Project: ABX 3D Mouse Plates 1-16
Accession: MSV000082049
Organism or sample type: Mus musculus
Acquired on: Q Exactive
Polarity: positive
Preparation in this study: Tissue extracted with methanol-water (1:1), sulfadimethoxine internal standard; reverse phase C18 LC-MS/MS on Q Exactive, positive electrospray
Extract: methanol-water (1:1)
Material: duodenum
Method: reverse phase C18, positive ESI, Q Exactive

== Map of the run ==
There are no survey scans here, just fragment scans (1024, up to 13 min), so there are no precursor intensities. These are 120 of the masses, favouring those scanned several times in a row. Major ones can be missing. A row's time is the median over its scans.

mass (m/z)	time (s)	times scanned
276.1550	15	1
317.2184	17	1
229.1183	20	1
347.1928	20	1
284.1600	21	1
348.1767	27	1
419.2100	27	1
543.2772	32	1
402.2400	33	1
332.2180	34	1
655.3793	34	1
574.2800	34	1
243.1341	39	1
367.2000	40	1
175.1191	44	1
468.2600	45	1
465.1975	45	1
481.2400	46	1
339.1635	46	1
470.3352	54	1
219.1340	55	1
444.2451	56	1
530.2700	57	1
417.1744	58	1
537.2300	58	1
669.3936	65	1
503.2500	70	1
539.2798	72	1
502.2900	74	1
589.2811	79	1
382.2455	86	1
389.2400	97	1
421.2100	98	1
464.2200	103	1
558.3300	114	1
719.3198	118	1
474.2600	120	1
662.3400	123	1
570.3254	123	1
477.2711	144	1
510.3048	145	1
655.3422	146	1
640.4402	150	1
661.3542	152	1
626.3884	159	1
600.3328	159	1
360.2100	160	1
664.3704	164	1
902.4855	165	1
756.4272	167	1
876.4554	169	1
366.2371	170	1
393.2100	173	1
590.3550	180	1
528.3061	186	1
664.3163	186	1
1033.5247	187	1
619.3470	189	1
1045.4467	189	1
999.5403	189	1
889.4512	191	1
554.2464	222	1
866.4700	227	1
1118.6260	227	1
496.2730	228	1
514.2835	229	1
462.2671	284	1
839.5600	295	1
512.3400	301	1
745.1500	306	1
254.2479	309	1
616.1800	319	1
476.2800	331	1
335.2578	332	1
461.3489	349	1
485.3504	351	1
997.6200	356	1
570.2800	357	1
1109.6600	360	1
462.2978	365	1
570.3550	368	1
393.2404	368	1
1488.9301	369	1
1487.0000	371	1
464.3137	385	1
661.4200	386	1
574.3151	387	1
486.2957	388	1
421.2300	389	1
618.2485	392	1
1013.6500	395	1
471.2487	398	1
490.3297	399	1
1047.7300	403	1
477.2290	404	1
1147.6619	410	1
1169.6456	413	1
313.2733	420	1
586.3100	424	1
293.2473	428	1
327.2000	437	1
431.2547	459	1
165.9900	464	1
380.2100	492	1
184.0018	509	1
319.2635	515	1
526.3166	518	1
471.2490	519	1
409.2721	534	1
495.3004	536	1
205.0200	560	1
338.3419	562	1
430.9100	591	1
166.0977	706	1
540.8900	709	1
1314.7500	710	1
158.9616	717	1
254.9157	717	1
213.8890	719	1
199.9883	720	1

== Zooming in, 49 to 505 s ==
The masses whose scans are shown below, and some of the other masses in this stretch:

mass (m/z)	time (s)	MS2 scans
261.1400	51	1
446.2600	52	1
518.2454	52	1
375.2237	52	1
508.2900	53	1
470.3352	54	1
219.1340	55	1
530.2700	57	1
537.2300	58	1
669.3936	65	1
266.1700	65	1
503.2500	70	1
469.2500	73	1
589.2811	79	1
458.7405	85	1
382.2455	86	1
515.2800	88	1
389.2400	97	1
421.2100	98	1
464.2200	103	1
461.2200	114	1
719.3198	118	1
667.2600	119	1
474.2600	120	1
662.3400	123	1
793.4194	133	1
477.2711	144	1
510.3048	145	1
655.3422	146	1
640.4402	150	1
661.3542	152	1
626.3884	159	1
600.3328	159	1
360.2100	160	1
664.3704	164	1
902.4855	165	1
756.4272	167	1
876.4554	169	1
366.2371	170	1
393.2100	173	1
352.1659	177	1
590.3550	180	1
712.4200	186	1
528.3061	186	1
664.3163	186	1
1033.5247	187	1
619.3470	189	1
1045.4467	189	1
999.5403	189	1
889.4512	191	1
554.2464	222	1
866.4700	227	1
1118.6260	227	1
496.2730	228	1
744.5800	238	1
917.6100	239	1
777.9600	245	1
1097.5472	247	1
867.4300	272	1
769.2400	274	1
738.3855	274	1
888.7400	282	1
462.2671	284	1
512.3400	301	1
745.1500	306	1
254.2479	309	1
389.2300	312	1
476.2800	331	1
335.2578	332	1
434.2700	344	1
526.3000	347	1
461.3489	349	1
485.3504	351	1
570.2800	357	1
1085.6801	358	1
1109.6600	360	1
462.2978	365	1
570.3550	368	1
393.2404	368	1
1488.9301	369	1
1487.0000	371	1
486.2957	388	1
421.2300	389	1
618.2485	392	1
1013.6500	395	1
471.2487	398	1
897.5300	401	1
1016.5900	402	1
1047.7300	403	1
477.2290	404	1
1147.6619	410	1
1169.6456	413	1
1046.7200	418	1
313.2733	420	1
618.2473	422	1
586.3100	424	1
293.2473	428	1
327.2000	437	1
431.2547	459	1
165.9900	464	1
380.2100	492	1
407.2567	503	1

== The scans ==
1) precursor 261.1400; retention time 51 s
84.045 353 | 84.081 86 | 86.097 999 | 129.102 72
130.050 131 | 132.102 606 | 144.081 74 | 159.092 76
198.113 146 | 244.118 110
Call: Fragments with one fitting formula: 132.102 C6H14NO2+, 86.097 C5H12N+, 84.081 C5H10N+, 84.045 C4H6NO+. No formula scored well. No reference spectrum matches.

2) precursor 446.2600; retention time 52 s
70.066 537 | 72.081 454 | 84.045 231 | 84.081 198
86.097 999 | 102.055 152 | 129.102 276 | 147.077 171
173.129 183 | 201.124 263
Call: Likely formula C19H35N5O7 ([M+H]+, ion C19H36N5O7+). A better scan would help confirm this. (p = 0.79).
Peak assignments: 70.066: C4H8N+; 72.081: C4H10N+; 84.045: C4H6NO+; 84.081: C5H10N+; 86.097: C5H12N+; 102.055: C4H8NO2+; 147.077: C5H11N2O3+; 173.129: C8H17N2O2+; 201.124: C9H17N2O3+
Possible structures for C19H35N5O7 [M+H]+ (probability): CC(C)CC(NC(=O)C(CO)NC(=O)C(CCC(N)=O)NC(=O)C(N)C(C)C)C(=O)O (in silico), p=0.07; CCC(C)C(NC(=O)C(CO)NC(=O)C(CCC(N)=O)NC(=O)C(N)C(C)C)C(=O)O (in silico), p=0.04; not listed, p=0.89

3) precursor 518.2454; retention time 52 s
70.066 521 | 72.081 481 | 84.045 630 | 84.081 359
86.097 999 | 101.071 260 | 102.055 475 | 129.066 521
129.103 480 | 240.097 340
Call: Likely formula C21H35N5O10 ([M+H]+, ion C21H36N5O10+). (p = 0.73).
Peak assignments: 70.066: C4H8N+; 72.081: C4H10N+; 84.045: C4H6NO+; 84.081: C5H10N+; 86.097: C5H12N+; 101.071: C4H9N2O+; 102.055: C4H8NO2+; 129.066: C5H9N2O2+; 240.097: C10H14N3O4+

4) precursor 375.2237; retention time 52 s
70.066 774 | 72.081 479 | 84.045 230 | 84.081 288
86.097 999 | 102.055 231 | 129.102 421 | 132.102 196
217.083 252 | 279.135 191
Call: Best ion formula, uncertain: C16H31N4O6+. (p = 0.69).
Peak assignments: 70.066: C4H8N+; 72.081: C4H10N+; 84.045: C4H6NO+; 84.081: C5H10N+; 86.097: C5H12N+; 102.055: C4H8NO2+; 132.102: C6H14NO2+; 217.083: C8H13N2O5+; 279.135: C14H19N2O4+

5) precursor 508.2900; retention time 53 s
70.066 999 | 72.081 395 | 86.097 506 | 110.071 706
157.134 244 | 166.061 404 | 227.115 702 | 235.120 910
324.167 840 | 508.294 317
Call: Likely formula C23H43N5O5 ([M+K]+, ion C23H43KN5O5+). (p = 0.90). Likely class: Polypeptides. This ion alone may not settle the call.
Peak assignments: 70.066: C4H8N+; 72.081: C4H10N+; 86.097: C5H12N+; 110.071: C5H8N3+; 157.134: C8H17N2O+; 166.061: C7H8N3O2+; 227.115: C9H15N4O3+; 235.120: C11H15N4O2+; 324.167: C14H22N5O4+; 508.294: precursor

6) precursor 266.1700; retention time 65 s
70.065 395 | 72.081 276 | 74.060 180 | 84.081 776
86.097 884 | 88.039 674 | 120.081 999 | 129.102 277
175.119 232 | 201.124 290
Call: Fragments with one fitting formula: 120.081 C8H10N+, 88.039 C3H6NO2+, 86.097 C5H12N+, 84.081 C5H10N+, 74.060 C3H8NO+, 72.081 C4H10N+, 70.065 C4H8N+. No formula scored well. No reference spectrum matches.

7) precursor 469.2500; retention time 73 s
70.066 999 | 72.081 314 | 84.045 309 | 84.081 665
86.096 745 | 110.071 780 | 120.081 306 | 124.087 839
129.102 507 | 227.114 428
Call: Fragments with one fitting formula: 124.087 C6H10N3+, 120.081 C8H10N+, 110.071 C5H8N3+, 86.096 C5H12N+, 84.081 C5H10N+, 84.045 C4H6NO+, 72.081 C4H10N+, 70.066 C4H8N+. Tentative formulas, best first: C18H37N4O10+, score 0.15. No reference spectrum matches.

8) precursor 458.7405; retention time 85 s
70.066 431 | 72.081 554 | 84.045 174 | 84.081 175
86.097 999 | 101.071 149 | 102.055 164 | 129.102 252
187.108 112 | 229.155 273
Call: Fragments with one fitting formula: 102.055 C4H8NO2+, 101.071 C4H9N2O+, 86.097 C5H12N+, 84.081 C5H10N+, 84.045 C4H6NO+, 72.081 C4H10N+, 70.066 C4H8N+. No formula scored well. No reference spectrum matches.

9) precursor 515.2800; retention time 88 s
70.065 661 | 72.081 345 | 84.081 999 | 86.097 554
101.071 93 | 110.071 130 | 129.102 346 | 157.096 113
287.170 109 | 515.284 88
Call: Fragments with one fitting formula: 110.071 C5H8N3+, 101.071 C4H9N2O+, 86.097 C5H12N+, 84.081 C5H10N+, 72.081 C4H10N+, 70.065 C4H8N+. No formula scored well. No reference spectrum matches.

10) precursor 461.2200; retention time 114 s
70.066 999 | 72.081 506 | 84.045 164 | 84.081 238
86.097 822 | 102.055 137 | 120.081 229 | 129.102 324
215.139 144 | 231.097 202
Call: Fragments with one fitting formula: 120.081 C8H10N+, 102.055 C4H8NO2+, 86.097 C5H12N+, 84.081 C5H10N+, 84.045 C4H6NO+, 72.081 C4H10N+, 70.066 C4H8N+. No formula scored well. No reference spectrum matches.

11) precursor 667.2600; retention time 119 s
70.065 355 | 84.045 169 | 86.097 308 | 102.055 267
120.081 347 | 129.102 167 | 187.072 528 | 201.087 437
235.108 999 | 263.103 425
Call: [M+H]+ of C28H38N6O13; a weak lead is CC(N)C(=O)NC(CCC(=O)O)C(=O)NC(Cc1ccccc1)C(=O)NCC(=O)NC(CC(=O)O)C(=O)NC(CCC(=O)O)C(=O)O or something close to it. (p = 0.52). Likely class: Polypeptides.
Peak assignments: 70.065: C4H8N+; 84.045: C4H6NO+; 86.097: C5H12N+; 102.055: C4H8NO2+; 120.081: C8H10N+; 187.072: C7H11N2O4+; 201.087: C8H13N2O4+; 235.108: C12H15N2O3+; 263.103: C13H15N2O4+

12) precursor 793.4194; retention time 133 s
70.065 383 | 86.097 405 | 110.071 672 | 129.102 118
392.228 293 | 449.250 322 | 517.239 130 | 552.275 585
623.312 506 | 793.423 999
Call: Fragments with one fitting formula: 110.071 C5H8N3+, 86.097 C5H12N+, 70.065 C4H8N+. No formula scored well. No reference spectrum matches.

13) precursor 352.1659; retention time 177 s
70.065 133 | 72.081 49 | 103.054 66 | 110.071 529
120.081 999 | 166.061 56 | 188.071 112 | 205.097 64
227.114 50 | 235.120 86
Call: Likely H-phe-trp-oh, NC(Cc1ccccc1)C(=O)NC(Cc1c[nH]c2ccccc12)C(=O)O or a close isomer (C20H21N3O3, [M+H]+). (p = 0.82). Likely class: Carboxylic acids and derivatives.
Peak assignments: 70.065: C4H8N+; 72.081: C4H10N+; 103.054: C8H7+; 110.071: C5H8N3+; 120.081: C8H10N+; 166.061: C7H8N3O2+; 188.071: C11H10NO2+; 205.097: C11H13N2O2+

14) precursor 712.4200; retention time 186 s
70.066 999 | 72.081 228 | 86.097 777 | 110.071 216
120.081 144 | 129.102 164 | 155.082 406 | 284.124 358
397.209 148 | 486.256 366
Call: Fragments with one fitting formula: 155.082 C7H11N2O2+, 120.081 C8H10N+, 110.071 C5H8N3+, 86.097 C5H12N+, 72.081 C4H10N+, 70.066 C4H8N+. No formula scored well. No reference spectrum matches.

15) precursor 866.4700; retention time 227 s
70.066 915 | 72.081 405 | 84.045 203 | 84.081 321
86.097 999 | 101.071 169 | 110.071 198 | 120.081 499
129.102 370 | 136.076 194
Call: Fragments with one fitting formula: 136.076 C8H10NO+, 120.081 C8H10N+, 110.071 C5H8N3+, 101.071 C4H9N2O+, 86.097 C5H12N+, 84.081 C5H10N+, 84.045 C4H6NO+, 72.081 C4H10N+, 70.066 C4H8N+. No formula scored well. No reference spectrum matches.

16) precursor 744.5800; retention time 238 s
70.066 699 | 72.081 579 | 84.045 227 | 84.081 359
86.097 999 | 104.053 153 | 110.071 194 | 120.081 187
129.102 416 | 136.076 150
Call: Fragments with one fitting formula: 136.076 C8H10NO+, 120.081 C8H10N+, 110.071 C5H8N3+, 86.097 C5H12N+, 84.081 C5H10N+, 84.045 C4H6NO+, 72.081 C4H10N+, 70.066 C4H8N+. No formula scored well. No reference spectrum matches.

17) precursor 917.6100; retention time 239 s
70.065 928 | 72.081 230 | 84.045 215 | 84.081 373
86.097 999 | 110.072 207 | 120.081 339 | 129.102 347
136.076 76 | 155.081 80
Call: Fragments with one fitting formula: 155.081 C7H11N2O2+, 136.076 C8H10NO+, 120.081 C8H10N+, 110.072 C5H8N3+, 86.097 C5H12N+, 84.081 C5H10N+, 84.045 C4H6NO+, 72.081 C4H10N+, 70.065 C4H8N+. No formula scored well. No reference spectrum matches.

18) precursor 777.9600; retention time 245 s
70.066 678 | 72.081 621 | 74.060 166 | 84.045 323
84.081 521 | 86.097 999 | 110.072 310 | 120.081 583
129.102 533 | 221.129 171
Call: Fragments with one fitting formula: 120.081 C8H10N+, 110.072 C5H8N3+, 86.097 C5H12N+, 84.081 C5H10N+, 84.045 C4H6NO+, 74.060 C3H8NO+, 72.081 C4H10N+, 70.066 C4H8N+. No formula scored well. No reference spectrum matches.

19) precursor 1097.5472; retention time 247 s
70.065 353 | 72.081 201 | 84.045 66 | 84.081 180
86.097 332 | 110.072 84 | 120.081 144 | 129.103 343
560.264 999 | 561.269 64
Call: Fragments with one fitting formula: 120.081 C8H10N+, 110.072 C5H8N3+, 86.097 C5H12N+, 84.081 C5H10N+, 84.045 C4H6NO+, 72.081 C4H10N+, 70.065 C4H8N+. No formula scored well. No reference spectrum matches.

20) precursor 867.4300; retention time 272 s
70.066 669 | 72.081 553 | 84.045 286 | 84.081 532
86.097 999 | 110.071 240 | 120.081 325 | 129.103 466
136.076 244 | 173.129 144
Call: Fragments with one fitting formula: 173.129 C8H17N2O2+, 136.076 C8H10NO+, 120.081 C8H10N+, 110.071 C5H8N3+, 86.097 C5H12N+, 84.081 C5H10N+, 84.045 C4H6NO+, 72.081 C4H10N+, 70.066 C4H8N+. No formula scored well. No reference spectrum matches.

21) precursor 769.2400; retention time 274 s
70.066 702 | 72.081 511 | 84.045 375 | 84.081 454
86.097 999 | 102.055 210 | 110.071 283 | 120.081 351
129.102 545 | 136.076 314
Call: Fragments with one fitting formula: 136.076 C8H10NO+, 120.081 C8H10N+, 110.071 C5H8N3+, 102.055 C4H8NO2+, 86.097 C5H12N+, 84.081 C5H10N+, 84.045 C4H6NO+, 72.081 C4H10N+, 70.066 C4H8N+. No formula scored well. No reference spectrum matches.

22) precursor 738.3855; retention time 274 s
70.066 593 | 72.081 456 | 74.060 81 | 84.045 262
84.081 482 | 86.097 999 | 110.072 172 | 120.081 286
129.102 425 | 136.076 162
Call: Fragments with one fitting formula: 136.076 C8H10NO+, 120.081 C8H10N+, 110.072 C5H8N3+, 86.097 C5H12N+, 84.081 C5H10N+, 84.045 C4H6NO+, 74.060 C3H8NO+, 72.081 C4H10N+, 70.066 C4H8N+. No formula scored well. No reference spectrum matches.

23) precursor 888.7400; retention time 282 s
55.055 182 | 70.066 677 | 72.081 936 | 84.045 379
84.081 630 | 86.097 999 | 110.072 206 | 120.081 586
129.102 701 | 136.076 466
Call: Fragments with one fitting formula: 136.076 C8H10NO+, 120.081 C8H10N+, 110.072 C5H8N3+, 86.097 C5H12N+, 84.081 C5H10N+, 84.045 C4H6NO+, 72.081 C4H10N+, 70.066 C4H8N+, 55.055 C4H7+. No formula scored well. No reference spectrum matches.

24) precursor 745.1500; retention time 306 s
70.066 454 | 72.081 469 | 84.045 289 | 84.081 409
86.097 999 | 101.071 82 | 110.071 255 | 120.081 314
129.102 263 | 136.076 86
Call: Fragments with one fitting formula: 136.076 C8H10NO+, 120.081 C8H10N+, 110.071 C5H8N3+, 101.071 C4H9N2O+, 86.097 C5H12N+, 84.081 C5H10N+, 84.045 C4H6NO+, 72.081 C4H10N+, 70.066 C4H8N+. No formula scored well. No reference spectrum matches.

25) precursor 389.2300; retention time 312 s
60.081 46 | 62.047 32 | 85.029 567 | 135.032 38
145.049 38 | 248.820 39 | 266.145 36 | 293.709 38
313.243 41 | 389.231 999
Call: Fragments with one fitting formula: 85.029 C4H5O2+, 60.081 C3H10N+. No formula scored well. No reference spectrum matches.

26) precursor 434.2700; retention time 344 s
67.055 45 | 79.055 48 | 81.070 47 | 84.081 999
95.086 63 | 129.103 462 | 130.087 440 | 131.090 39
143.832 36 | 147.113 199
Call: Fragments with one fitting formula: 147.113 C6H15N2O2+, 130.087 C6H12NO2+, 95.086 C7H11+, 84.081 C5H10N+. No formula scored well. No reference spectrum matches.

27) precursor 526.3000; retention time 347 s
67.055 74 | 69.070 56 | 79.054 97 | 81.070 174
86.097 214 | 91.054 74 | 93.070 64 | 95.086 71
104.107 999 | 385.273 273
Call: Fragments with one fitting formula: 104.107 C5H14NO+, 95.086 C7H11+, 93.070 C7H9+, 91.054 C7H7+, 86.097 C5H12N+, 81.070 C6H9+, 79.054 C6H7+, 69.070 C5H9+, 67.055 C5H7+. Tentative formulas, best first: C27H44NO9+, score 0.13. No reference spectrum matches.

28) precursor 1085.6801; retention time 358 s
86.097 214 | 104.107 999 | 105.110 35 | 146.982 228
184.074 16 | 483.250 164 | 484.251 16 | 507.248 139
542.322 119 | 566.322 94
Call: Fragments with one fitting formula: 104.107 C5H14NO+, 86.097 C5H12N+. No formula scored well. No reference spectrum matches.

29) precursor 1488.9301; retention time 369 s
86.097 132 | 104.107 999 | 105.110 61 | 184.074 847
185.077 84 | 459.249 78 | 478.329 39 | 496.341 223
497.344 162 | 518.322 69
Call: Fragments with one fitting formula: 104.107 C5H14NO+, 86.097 C5H12N+. No formula scored well. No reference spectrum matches.

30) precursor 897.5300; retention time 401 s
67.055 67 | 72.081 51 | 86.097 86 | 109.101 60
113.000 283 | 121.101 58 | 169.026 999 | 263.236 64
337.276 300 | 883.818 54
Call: Best ion formula, uncertain: C44H83O14P2+. This ion alone may not settle the call. (p = 0.52).
Peak assignments: 67.055: C5H7+; 109.101: C8H13+; 113.000: CH6O4P+; 121.101: C9H13+; 169.026: C4H10O5P+; 263.236: C18H31O+; 337.276: C21H37O3+

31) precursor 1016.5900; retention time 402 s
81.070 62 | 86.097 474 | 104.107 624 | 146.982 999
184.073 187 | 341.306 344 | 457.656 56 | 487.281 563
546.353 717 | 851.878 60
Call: Fragments with one fitting formula: 104.107 C5H14NO+, 86.097 C5H12N+, 81.070 C6H9+. No formula scored well. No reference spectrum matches.

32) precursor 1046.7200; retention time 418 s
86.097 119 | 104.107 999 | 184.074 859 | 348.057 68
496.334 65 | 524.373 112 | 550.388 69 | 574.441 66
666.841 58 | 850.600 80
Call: Fragments with one fitting formula: 104.107 C5H14NO+, 86.097 C5H12N+. No formula scored well. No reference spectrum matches.

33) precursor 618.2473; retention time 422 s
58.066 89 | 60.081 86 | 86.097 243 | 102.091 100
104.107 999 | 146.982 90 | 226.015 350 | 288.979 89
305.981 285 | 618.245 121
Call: Fragments with one fitting formula: 104.107 C5H14NO+, 102.091 C5H12NO+, 86.097 C5H12N+, 60.081 C3H10N+, 58.066 C3H8N+. No formula scored well. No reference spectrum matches.

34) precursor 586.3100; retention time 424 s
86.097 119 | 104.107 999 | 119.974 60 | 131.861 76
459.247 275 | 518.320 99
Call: Fragments with one fitting formula: 104.107 C5H14NO+, 86.097 C5H12N+. Tentative formulas, best first: C35H44N3O3S+, score 0.16. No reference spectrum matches.

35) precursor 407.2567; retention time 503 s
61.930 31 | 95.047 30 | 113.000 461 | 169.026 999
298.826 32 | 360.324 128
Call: Likely formula C20H39O6P ([M+H]+, ion C20H40O6P+). A better scan would help confirm this. (p = 0.76).
Peak assignments: 113.000: CH6O4P+; 169.026: C4H10O5P+
Possible structures (probability): CCCCCCCCCCCCCCCC(=O)OCC1COP(=O)(OC)O1 as [M+H]+ (in silico), p=0.11; CCCCCCCCCCCCCCCC(=O)OCC(O)COP(=O)(O)OC as [M+H-H2O]+, p=0.06; not listed, p=0.83

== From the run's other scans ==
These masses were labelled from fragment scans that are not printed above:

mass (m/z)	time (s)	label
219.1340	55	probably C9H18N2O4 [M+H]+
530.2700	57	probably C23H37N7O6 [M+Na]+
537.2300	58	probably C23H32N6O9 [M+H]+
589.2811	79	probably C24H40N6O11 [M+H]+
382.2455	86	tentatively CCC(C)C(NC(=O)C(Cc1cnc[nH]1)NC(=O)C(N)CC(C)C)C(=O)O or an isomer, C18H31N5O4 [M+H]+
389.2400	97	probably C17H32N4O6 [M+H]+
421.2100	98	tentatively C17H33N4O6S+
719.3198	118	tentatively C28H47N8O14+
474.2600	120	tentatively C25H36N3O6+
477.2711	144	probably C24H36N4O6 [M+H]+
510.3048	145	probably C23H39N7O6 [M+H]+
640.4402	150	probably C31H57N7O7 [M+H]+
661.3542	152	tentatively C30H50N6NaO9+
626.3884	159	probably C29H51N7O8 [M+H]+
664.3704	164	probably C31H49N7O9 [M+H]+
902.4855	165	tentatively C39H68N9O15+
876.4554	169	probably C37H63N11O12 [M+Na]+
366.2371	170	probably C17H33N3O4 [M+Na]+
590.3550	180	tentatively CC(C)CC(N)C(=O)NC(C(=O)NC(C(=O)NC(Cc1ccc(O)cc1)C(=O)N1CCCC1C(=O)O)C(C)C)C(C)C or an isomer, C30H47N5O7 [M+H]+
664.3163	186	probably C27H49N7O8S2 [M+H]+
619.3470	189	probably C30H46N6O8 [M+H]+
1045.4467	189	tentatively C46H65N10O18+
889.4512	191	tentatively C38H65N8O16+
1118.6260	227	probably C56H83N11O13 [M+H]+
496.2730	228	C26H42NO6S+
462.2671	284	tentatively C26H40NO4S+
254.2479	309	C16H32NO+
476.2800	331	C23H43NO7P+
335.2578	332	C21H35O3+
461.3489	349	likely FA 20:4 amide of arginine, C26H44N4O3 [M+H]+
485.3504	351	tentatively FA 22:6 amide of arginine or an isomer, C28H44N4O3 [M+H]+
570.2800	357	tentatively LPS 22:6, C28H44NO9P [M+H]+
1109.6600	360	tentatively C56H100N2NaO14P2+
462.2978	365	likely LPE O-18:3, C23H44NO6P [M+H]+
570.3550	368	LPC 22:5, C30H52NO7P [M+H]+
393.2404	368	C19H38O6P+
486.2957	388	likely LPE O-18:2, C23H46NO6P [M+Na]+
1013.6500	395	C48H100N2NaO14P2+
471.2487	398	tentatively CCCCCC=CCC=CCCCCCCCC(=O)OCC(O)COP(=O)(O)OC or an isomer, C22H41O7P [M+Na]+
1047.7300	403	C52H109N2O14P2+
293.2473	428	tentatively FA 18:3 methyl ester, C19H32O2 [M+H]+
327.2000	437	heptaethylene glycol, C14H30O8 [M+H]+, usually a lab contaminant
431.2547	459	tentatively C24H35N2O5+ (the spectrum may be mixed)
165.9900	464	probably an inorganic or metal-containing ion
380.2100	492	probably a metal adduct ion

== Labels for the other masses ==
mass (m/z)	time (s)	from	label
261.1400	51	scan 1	not assigned
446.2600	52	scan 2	probably C19H35N5O7 [M+H]+
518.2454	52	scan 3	probably C21H35N5O10 [M+H]+
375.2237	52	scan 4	tentatively C16H31N4O6+
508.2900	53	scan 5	probably C23H43N5O5 [M+K]+
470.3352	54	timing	probably [M+H]+ of the molecule that gives 508.2900 (C23H43N5O5)
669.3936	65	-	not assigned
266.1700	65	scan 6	not assigned
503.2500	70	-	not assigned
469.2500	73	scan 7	not assigned
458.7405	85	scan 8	not assigned
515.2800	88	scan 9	not assigned
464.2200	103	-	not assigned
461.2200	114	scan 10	not assigned
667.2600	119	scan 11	tentatively CC(N)C(=O)NC(CCC(=O)O)C(=O)NC(Cc1ccccc1)C(=O)NCC(=O)NC(CC(=O)O)C(=O)NC(CCC(=O)O)C(=O)O or an isomer, C28H38N6O13 [M+H]+
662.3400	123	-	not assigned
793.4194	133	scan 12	not assigned
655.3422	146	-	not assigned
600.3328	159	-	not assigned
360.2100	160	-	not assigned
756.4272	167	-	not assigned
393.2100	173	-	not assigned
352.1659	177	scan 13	likely H-phe-trp-oh or an isomer, C20H21N3O3 [M+H]+
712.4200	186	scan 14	not assigned
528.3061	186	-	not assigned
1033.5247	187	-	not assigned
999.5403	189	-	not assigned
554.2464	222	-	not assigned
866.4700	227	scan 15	not assigned
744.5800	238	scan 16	not assigned
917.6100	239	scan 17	not assigned
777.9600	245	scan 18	not assigned
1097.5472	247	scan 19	not assigned
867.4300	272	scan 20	not assigned
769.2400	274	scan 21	not assigned
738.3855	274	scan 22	not assigned
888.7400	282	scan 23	not assigned
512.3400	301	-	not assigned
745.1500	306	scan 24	not assigned
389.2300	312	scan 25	not assigned
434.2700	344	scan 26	not assigned
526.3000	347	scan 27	not assigned
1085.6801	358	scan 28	not assigned
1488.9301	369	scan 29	not assigned
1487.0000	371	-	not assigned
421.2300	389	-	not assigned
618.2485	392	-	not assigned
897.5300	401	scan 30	tentatively C44H83O14P2+
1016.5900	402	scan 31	not assigned
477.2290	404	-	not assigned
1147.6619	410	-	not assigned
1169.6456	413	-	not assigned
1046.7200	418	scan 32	not assigned
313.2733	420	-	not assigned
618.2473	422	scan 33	not assigned
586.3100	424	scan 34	not assigned
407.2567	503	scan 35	probably C20H39O6P [M+H]+

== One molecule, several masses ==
- At 53 s, 2 masses probably come from one molecule, C23H43N5O5: 508.2900 [M+K]+ and 470.3352 [M+H]+.